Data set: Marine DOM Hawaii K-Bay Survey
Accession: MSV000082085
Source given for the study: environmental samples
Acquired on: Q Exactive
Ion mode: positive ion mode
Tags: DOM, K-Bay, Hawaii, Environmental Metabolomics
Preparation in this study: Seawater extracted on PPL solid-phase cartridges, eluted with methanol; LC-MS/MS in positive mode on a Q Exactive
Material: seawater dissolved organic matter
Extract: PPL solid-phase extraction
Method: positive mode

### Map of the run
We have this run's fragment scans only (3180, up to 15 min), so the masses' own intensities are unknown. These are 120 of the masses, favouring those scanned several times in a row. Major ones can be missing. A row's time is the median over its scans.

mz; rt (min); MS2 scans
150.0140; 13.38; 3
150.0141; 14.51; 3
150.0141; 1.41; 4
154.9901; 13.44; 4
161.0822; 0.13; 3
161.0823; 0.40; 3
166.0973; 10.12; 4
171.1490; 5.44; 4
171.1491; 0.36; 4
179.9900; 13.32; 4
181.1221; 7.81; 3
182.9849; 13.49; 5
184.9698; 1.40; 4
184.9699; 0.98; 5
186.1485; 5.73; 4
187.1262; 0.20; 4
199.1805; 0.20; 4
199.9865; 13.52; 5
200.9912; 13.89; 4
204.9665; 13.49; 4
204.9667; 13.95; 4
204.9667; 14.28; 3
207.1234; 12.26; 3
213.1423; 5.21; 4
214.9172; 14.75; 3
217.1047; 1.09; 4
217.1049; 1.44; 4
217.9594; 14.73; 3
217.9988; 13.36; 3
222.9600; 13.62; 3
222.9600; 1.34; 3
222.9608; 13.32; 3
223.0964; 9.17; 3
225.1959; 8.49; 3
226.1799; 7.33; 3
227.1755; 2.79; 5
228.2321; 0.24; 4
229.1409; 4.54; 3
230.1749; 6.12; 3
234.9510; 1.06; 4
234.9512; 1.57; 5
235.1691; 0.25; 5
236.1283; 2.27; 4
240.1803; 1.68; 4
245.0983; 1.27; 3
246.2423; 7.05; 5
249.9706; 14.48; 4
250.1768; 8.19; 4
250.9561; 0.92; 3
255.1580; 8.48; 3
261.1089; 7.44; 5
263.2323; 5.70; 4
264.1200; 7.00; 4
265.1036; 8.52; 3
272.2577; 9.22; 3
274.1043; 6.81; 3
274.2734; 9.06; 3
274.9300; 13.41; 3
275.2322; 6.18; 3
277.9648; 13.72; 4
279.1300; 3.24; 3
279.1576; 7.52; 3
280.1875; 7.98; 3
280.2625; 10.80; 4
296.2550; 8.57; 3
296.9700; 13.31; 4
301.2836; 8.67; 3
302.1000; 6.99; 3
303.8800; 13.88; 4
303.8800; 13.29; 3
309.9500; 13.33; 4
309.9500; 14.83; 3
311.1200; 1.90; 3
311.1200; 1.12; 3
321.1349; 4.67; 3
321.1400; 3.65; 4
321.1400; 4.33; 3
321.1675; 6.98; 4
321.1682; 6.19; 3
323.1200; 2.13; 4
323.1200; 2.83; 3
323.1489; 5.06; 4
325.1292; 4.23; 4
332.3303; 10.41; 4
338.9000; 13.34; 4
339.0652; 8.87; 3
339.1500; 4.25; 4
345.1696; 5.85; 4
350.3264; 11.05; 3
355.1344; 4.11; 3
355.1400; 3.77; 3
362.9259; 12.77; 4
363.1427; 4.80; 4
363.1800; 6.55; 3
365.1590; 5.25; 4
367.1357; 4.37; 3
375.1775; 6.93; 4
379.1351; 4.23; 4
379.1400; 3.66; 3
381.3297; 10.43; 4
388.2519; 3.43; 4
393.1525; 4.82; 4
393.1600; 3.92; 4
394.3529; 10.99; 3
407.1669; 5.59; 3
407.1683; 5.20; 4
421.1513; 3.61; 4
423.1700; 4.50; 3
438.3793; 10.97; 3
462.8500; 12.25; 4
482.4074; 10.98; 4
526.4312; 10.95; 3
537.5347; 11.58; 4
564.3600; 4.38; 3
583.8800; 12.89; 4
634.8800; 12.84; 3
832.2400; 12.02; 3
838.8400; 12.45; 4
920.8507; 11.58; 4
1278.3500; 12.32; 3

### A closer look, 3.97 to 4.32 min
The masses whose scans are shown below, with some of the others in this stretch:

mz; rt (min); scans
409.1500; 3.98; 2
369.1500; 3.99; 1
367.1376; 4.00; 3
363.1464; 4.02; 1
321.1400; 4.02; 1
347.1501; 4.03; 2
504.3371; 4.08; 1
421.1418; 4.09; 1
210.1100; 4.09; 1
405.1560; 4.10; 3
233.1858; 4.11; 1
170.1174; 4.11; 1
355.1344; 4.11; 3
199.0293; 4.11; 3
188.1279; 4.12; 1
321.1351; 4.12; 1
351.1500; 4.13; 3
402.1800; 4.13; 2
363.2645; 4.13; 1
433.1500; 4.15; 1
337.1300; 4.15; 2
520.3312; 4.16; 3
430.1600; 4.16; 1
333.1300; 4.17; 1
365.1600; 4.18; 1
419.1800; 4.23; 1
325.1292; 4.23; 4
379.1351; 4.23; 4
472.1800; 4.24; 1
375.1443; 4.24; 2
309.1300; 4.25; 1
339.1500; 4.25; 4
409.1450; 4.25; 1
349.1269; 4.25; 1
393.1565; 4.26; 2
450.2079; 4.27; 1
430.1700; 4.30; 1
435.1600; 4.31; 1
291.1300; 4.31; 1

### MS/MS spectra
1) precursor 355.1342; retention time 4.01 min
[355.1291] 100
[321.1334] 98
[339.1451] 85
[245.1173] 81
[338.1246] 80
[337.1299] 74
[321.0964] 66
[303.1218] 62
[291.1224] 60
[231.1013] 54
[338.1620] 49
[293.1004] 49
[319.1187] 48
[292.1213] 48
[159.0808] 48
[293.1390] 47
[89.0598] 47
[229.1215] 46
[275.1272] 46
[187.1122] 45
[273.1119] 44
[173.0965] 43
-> Reads as metal adduct ion. (p = 0.53)

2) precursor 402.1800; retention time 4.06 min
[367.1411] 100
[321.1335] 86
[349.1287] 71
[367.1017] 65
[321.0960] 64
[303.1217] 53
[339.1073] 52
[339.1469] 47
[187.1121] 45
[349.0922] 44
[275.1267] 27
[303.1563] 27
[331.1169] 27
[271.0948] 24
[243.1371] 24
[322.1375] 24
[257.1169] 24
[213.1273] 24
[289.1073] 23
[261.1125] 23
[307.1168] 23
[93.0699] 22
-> Reads as metal adduct ion. This scan alone may not settle the call. (p = 0.84)

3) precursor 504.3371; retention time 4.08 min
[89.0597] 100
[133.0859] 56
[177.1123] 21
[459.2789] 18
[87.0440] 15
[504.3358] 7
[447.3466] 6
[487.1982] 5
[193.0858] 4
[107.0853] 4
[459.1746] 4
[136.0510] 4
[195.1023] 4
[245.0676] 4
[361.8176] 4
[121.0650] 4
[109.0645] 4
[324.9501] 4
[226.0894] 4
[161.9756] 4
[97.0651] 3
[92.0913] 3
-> Tentatively CCOCCOCCOCCOCCOCCOCCOCCOCCOCCOCCO (C22H46O11, [M+NH4]+). (p = 0.61). Class: Organooxygen compounds.
Assigned peaks: m/z 87.0440 C4H7O2+; m/z 89.0597 C4H9O2+; m/z 107.0853 C8H11+; m/z 133.0859 C6H13O3+; m/z 177.1123 C8H17O4+; m/z 193.0858 C11H13O3+; m/z 195.1023 C11H15O3+; m/z 459.2789 C20H43O11+ (loss of C2H7N); m/z 504.3358 C22H50NO11+ precursor
Candidates for C22H46O11 [M+NH4]+, with the chance of each: CCOCCOCCOCCOCCOCCOCCOCCOCCOCCOCCO: 61%; OCCOCCOCCOCCOCCCCOCCOCCOCCOCCOCCO: 3%; not listed: 36%

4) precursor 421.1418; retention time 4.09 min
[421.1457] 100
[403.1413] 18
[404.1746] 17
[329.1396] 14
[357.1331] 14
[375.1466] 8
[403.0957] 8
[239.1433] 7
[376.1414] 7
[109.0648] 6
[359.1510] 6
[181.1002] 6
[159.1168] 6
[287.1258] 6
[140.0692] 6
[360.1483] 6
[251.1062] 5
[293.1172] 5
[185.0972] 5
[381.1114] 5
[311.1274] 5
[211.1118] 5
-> Small ions: 159.1168 C12H15+, 109.0648 C7H9O+. Formula: undetermined. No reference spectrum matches.

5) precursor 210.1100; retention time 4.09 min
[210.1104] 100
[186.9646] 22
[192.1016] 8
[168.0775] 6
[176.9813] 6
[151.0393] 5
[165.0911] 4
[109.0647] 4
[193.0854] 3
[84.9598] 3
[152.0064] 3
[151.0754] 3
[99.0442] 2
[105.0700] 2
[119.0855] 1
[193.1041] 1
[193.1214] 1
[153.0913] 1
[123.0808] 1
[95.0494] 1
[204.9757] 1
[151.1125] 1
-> Composition C9H17NNaO3+; not identified further. This ion alone may not settle the call.

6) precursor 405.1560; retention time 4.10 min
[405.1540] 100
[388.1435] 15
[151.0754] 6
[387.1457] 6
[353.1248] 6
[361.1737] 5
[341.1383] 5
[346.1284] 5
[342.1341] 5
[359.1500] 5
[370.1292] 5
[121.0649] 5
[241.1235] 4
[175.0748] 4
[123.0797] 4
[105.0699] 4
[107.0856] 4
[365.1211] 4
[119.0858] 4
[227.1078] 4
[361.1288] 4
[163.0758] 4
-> Best ion formula, uncertain: C21H25O8+. This scan alone may not settle the call. (p = 0.72).
Assigned peaks: m/z 105.0699 C8H9+; m/z 107.0856 C8H11+; m/z 119.0858 C9H11+; m/z 121.0649 C8H9O+; m/z 123.0797 C8H11O+; m/z 151.0754 C9H11O2+; m/z 163.0758 C10H11O2+; m/z 175.0748 C11H11O2+; m/z 227.1078 C15H15O2+; m/z 241.1235 C16H17O2+; m/z 341.1383 C20H21O5+ (loss of CH2O2 + H2O); m/z 353.1248 C17H21O8+ (loss of C4H4); m/z 359.1500 C20H23O6+ (loss of CH2O2); m/z 361.1288 C19H21O7+ (loss of C2H4O); m/z 387.1457 C21H23O7+ (loss of H2O); m/z 405.1540 C21H25O8+ precursor

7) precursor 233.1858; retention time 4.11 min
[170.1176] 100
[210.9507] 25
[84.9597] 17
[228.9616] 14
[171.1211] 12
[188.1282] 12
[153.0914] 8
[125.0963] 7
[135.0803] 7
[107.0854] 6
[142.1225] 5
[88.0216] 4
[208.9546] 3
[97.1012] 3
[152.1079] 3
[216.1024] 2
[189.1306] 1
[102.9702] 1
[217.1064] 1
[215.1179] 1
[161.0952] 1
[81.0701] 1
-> C11H25N2O3+; most likely C11H21NO3 as [M+NH4]+. No structure assigned. (p = 0.87).
Assigned peaks: m/z 107.0854 C8H11+; m/z 125.0963 C8H13O+; m/z 142.1225 C8H16NO+ (loss of C3H9NO2); m/z 170.1176 C9H16NO2+; m/z 188.1282 C9H18NO3+ (loss of C2H7N)
Candidates for C11H21NO3 [M+NH4]+, with the chance of each: ethyl 9-amino-9-oxononanoate, CCOC(=O)CCCCCCCC(N)=O: 41%; CN(C)C(=O)CCCCCCCC(=O)O (in silico): 3%; not listed: 56%

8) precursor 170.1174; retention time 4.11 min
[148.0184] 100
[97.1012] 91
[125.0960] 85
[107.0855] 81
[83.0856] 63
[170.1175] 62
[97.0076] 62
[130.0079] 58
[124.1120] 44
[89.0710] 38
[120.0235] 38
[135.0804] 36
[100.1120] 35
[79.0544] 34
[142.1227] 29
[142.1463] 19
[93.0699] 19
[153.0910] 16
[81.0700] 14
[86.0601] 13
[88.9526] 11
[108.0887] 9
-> Composition C9H16NO2+; not identified further. (p = 1.00).
Assigned peaks: m/z 79.0544 C6H7+ (loss of C3H9NO2); m/z 81.0700 C6H9+ (loss of C3H7NO2); m/z 83.0856 C6H11+ (loss of C3H5NO2); m/z 86.0601 C4H8NO+ (loss of C5H8O); m/z 93.0699 C7H9+ (loss of C2H7NO2); m/z 97.1012 C7H13+ (loss of C2H3NO2); m/z 100.1120 C6H14N+ (loss of C3H2O2); m/z 107.0855 C8H11+ (loss of CH5NO2); m/z 124.1120 C8H14N+ (loss of CH2O2); m/z 125.0960 C8H13O+ (loss of CH3NO); m/z 135.0804 C9H11O+ (loss of H2O + NH3); m/z 142.1227 C8H16NO+ (loss of CO); m/z 153.0910 C9H13O2+ (loss of NH3); m/z 170.1175 C9H16NO2+ precursor

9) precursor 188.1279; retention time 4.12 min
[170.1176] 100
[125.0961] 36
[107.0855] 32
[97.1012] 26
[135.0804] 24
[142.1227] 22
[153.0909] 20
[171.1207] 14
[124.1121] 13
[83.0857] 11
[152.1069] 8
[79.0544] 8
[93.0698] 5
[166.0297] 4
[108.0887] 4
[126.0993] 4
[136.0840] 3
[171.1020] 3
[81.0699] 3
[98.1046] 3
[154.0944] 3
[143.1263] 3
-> Tentatively 9-amino-9-oxononanoic acid, NC(=O)CCCCCCCC(=O)O (C9H17NO3, [M+H]+). (p = 0.53). Class: Fatty Acyls.
Assigned peaks: m/z 79.0544 C6H7+; m/z 83.0857 C6H11+; m/z 93.0698 C7H9+; m/z 97.1012 C7H13+ (loss of C2H5NO3); m/z 107.0855 C8H11+; m/z 124.1121 C8H14N+ (loss of CH2O2 + H2O); m/z 125.0961 C8H13O+ (loss of CH5NO2); m/z 135.0804 C9H11O+ (loss of 2 H2O + NH3); m/z 142.1227 C8H16NO+ (loss of CH2O2); m/z 152.1069 C9H14NO+ (loss of 2 H2O); m/z 153.0909 C9H13O2+ (loss of H2O + NH3); m/z 170.1176 C9H16NO2+ (loss of H2O)
Candidates for C9H17NO3 [M+H]+, with the chance of each: 9-amino-9-oxononanoic acid, NC(=O)CCCCCCCC(=O)O: 53%; 8-amino-7-oxononanoic acid, CC(N)C(=O)CCCCCC(=O)O: 7%; 8-amino-2-methyl-8-oxooctanoic acid, CC(CCCCCC(N)=O)C(=O)O: 5%; not listed: 35%

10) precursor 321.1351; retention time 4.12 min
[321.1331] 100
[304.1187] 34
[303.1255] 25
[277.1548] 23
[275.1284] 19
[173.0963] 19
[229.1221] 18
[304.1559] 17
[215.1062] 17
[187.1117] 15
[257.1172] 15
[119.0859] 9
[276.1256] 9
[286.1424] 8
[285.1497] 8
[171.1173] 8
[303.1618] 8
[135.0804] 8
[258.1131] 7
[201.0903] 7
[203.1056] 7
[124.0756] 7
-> Best ion formula, uncertain: C17H21O6+. (p = 0.78).
Assigned peaks: m/z 119.0859 C9H11+; m/z 135.0804 C9H11O+; m/z 171.1173 C13H15+; m/z 173.0963 C12H13O+; m/z 187.1117 C13H15O+; m/z 201.0903 C13H13O2+; m/z 215.1062 C14H15O2+; m/z 229.1221 C15H17O2+ (loss of C2H4O4); m/z 257.1172 C16H17O3+ (loss of CH2O2 + H2O); m/z 275.1284 C16H19O4+ (loss of CH2O2); m/z 321.1331 C17H21O6+ precursor

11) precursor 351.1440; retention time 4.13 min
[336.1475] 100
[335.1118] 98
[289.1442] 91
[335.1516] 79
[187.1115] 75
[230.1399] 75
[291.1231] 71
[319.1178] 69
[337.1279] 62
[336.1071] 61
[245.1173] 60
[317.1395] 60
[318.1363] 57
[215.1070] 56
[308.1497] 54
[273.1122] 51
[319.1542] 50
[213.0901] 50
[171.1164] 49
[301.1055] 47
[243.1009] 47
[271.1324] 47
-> Best ion formula, uncertain: C18H23O7+. (p = 0.58).
Assigned peaks: m/z 171.1164 C13H15+; m/z 187.1115 C13H15O+; m/z 213.0901 C14H13O2+; m/z 215.1070 C14H15O2+; m/z 243.1009 C15H15O3+; m/z 245.1173 C15H17O3+; m/z 271.1324 C17H19O3+ (loss of CH4O4); m/z 273.1122 C16H17O4+ (loss of C2H6O3); m/z 289.1442 C17H21O4+ (loss of CH2O3); m/z 291.1231 C16H19O5+ (loss of C2H4O2); m/z 301.1055 C17H17O5+; m/z 319.1178 C17H19O6+ (loss of CH4O); m/z 335.1118 C17H19O7+ (loss of CH4); m/z 337.1279 C17H21O7+ (loss of CH2)

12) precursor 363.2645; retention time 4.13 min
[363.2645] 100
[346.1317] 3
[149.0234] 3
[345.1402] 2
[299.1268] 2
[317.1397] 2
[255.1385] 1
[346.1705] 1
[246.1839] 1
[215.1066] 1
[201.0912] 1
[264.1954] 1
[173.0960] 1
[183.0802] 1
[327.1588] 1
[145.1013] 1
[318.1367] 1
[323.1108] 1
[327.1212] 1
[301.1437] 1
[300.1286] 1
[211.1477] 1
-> Small ions: 145.1013 C11H13+. Formula: undetermined. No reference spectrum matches.

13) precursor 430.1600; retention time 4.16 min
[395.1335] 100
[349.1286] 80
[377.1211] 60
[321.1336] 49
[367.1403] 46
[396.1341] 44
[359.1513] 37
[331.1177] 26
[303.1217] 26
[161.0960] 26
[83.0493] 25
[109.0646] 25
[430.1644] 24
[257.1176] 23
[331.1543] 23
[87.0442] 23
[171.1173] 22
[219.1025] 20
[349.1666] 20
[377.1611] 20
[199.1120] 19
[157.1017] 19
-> Small ions: 171.1173 C13H15+, 157.1017 C12H13+, 87.0442 C4H7O2+, 83.0493 C5H7O+. Formula: undetermined. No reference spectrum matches.

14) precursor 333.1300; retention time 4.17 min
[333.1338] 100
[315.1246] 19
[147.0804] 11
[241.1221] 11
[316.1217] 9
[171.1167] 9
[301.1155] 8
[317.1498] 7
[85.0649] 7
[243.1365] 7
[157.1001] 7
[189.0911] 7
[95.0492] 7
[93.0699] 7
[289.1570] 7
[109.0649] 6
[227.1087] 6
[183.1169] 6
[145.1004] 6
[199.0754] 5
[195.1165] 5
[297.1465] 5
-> Small ions: 171.1167 C13H15+, 145.1004 C11H13+, 109.0649 C7H9O+, 95.0492 C6H7O+, 93.0699 C7H9+, 85.0649 C5H9O+. Formula: undetermined. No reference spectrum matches.

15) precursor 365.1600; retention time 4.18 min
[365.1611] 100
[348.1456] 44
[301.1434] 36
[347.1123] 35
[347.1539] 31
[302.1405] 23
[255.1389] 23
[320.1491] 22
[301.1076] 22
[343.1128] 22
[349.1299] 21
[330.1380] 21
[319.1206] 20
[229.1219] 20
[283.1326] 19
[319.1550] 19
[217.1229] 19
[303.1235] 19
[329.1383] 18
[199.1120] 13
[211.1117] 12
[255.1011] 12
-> Best ion formula, uncertain: C19H25O7+. This scan alone may not settle the call. (p = 0.78).
Assigned peaks: m/z 199.1120 C14H15O+; m/z 211.1117 C15H15O+; m/z 217.1229 C14H17O2+; m/z 229.1219 C15H17O2+; m/z 255.1011 C16H15O3+; m/z 255.1389 C17H19O2+; m/z 283.1326 C18H19O3+; m/z 301.1076 C17H17O5+; m/z 301.1434 C18H21O4+ (loss of CH2O2 + H2O); m/z 303.1235 C17H19O5+ (loss of C2H6O2); m/z 319.1550 C18H23O5+ (loss of CH2O2); m/z 329.1383 C19H21O5+ (loss of 2 H2O); m/z 349.1299 C18H21O7+ (loss of CH4); m/z 365.1611 C19H25O7+ precursor

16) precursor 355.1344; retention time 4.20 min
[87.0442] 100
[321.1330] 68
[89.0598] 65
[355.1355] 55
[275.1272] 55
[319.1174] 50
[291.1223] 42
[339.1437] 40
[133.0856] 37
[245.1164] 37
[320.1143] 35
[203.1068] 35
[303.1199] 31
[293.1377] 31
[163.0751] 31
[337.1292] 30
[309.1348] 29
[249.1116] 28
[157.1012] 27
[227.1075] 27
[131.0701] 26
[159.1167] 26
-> Reads as metal adduct ion. (p = 0.53)

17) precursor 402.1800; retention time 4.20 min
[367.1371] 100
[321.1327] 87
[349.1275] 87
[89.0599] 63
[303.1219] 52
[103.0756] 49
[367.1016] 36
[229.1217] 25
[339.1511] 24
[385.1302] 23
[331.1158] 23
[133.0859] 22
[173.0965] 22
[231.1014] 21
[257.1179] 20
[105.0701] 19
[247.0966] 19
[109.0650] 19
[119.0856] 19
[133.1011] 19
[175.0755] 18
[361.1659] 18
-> Reads as metal adduct ion. This scan alone may not settle the call. (p = 0.82)

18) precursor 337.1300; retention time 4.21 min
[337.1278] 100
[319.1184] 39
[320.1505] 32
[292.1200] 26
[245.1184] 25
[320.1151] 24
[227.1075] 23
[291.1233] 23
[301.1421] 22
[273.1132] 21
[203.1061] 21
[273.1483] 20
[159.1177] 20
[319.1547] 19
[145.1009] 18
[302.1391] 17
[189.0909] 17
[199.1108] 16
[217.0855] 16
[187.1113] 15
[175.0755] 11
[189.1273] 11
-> Probably not a sample metabolite as such: calcium adduct ion, CaC14H23N3O4+. This scan alone may not settle the call. (p = 0.68)

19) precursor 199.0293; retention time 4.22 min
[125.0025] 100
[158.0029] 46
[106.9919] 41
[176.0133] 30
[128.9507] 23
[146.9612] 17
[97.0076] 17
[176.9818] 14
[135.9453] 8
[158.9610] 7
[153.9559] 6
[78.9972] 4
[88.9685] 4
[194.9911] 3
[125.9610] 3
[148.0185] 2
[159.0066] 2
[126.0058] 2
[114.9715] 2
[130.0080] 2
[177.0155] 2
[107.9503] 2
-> Reads as inorganic or metal-containing ion. This scan alone may not settle the call. (p = 0.78)

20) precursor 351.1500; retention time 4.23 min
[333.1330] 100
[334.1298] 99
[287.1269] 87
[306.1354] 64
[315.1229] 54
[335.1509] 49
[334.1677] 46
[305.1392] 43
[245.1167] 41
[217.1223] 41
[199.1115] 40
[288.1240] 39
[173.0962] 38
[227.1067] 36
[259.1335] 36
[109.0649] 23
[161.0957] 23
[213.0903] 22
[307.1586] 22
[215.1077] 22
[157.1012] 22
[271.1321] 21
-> Probably not a sample metabolite as such: calcium adduct ion, CaC14H31O5S+. (p = 0.57)

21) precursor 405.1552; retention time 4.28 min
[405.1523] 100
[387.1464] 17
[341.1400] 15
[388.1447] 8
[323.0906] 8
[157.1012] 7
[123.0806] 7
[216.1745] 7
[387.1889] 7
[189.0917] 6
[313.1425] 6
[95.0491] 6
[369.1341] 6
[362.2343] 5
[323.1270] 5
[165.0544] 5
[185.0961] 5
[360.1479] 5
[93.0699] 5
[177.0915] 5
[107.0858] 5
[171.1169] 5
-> Best ion formula, uncertain: C21H25O8+. This scan alone may not settle the call. (p = 0.86).
Assigned peaks: m/z 93.0699 C7H9+; m/z 95.0491 C6H7O+; m/z 107.0858 C8H11+; m/z 123.0806 C8H11O+; m/z 157.1012 C12H13+; m/z 165.0544 C9H9O3+; m/z 171.1169 C13H15+; m/z 177.0915 C11H13O2+; m/z 185.0961 C13H13O+; m/z 189.0917 C12H13O2+; m/z 313.1425 C19H21O4+ (loss of C2H4O4); m/z 323.0906 C19H15O5+; m/z 323.1270 C20H19O4+; m/z 341.1400 C20H21O5+ (loss of CH2O2 + H2O); m/z 369.1341 C21H21O6+ (loss of 2 H2O); m/z 405.1523 C21H25O8+ precursor

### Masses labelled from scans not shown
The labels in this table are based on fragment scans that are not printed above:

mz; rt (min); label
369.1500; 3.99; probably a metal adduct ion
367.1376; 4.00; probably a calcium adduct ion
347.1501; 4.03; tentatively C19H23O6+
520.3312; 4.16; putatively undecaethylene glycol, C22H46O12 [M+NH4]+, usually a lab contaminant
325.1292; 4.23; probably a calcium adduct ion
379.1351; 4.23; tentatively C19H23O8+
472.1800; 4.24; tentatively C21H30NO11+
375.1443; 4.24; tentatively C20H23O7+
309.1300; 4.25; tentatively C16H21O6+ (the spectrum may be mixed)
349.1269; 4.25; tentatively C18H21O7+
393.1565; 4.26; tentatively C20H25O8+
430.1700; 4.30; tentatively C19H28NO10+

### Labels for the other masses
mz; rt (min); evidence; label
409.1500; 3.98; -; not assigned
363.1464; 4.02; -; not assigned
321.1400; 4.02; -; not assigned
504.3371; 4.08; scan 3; tentatively CCOCCOCCOCCOCCOCCOCCOCCOCCOCCOCCO, C22H46O11 [M+NH4]+, usually a lab contaminant
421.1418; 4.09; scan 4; not assigned
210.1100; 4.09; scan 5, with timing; probably [M+Na]+ of the molecule that gives 188.1279 (tentatively 9-amino-9-oxononanoic acid)
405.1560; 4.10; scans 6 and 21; tentatively C21H25O8+
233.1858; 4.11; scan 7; probably C11H21NO3 [M+NH4]+
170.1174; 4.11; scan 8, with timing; probably [M+H-H2O]+ of the molecule that gives 188.1279 (tentatively 9-amino-9-oxononanoic acid)
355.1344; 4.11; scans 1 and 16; probably a metal adduct ion
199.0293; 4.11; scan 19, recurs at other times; probably an inorganic or metal-containing ion (perhaps background, or a peak's tail)
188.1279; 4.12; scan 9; tentatively 9-amino-9-oxononanoic acid, C9H17NO3 [M+H]+
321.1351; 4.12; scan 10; tentatively C17H21O6+
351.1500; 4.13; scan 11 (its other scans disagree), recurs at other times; tentatively C18H23O7+ (perhaps background, or a peak's tail)
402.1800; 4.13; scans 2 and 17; probably a metal adduct ion
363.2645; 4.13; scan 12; not assigned
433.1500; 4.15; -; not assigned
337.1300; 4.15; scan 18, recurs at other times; probably a calcium adduct ion (perhaps background, or a peak's tail)
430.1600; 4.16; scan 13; not assigned
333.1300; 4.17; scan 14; not assigned
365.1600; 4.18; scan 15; tentatively C19H25O7+
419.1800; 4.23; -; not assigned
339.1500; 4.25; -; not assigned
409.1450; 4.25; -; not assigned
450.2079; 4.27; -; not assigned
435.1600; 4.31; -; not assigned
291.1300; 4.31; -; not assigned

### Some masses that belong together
- At 4.12 min, 3 masses probably come from one molecule, tentatively 9-amino-9-oxononanoic acid (C9H17NO3): 188.1279 [M+H]+, 210.1100 [M+Na]+ and 170.1174 [M+H-H2O]+.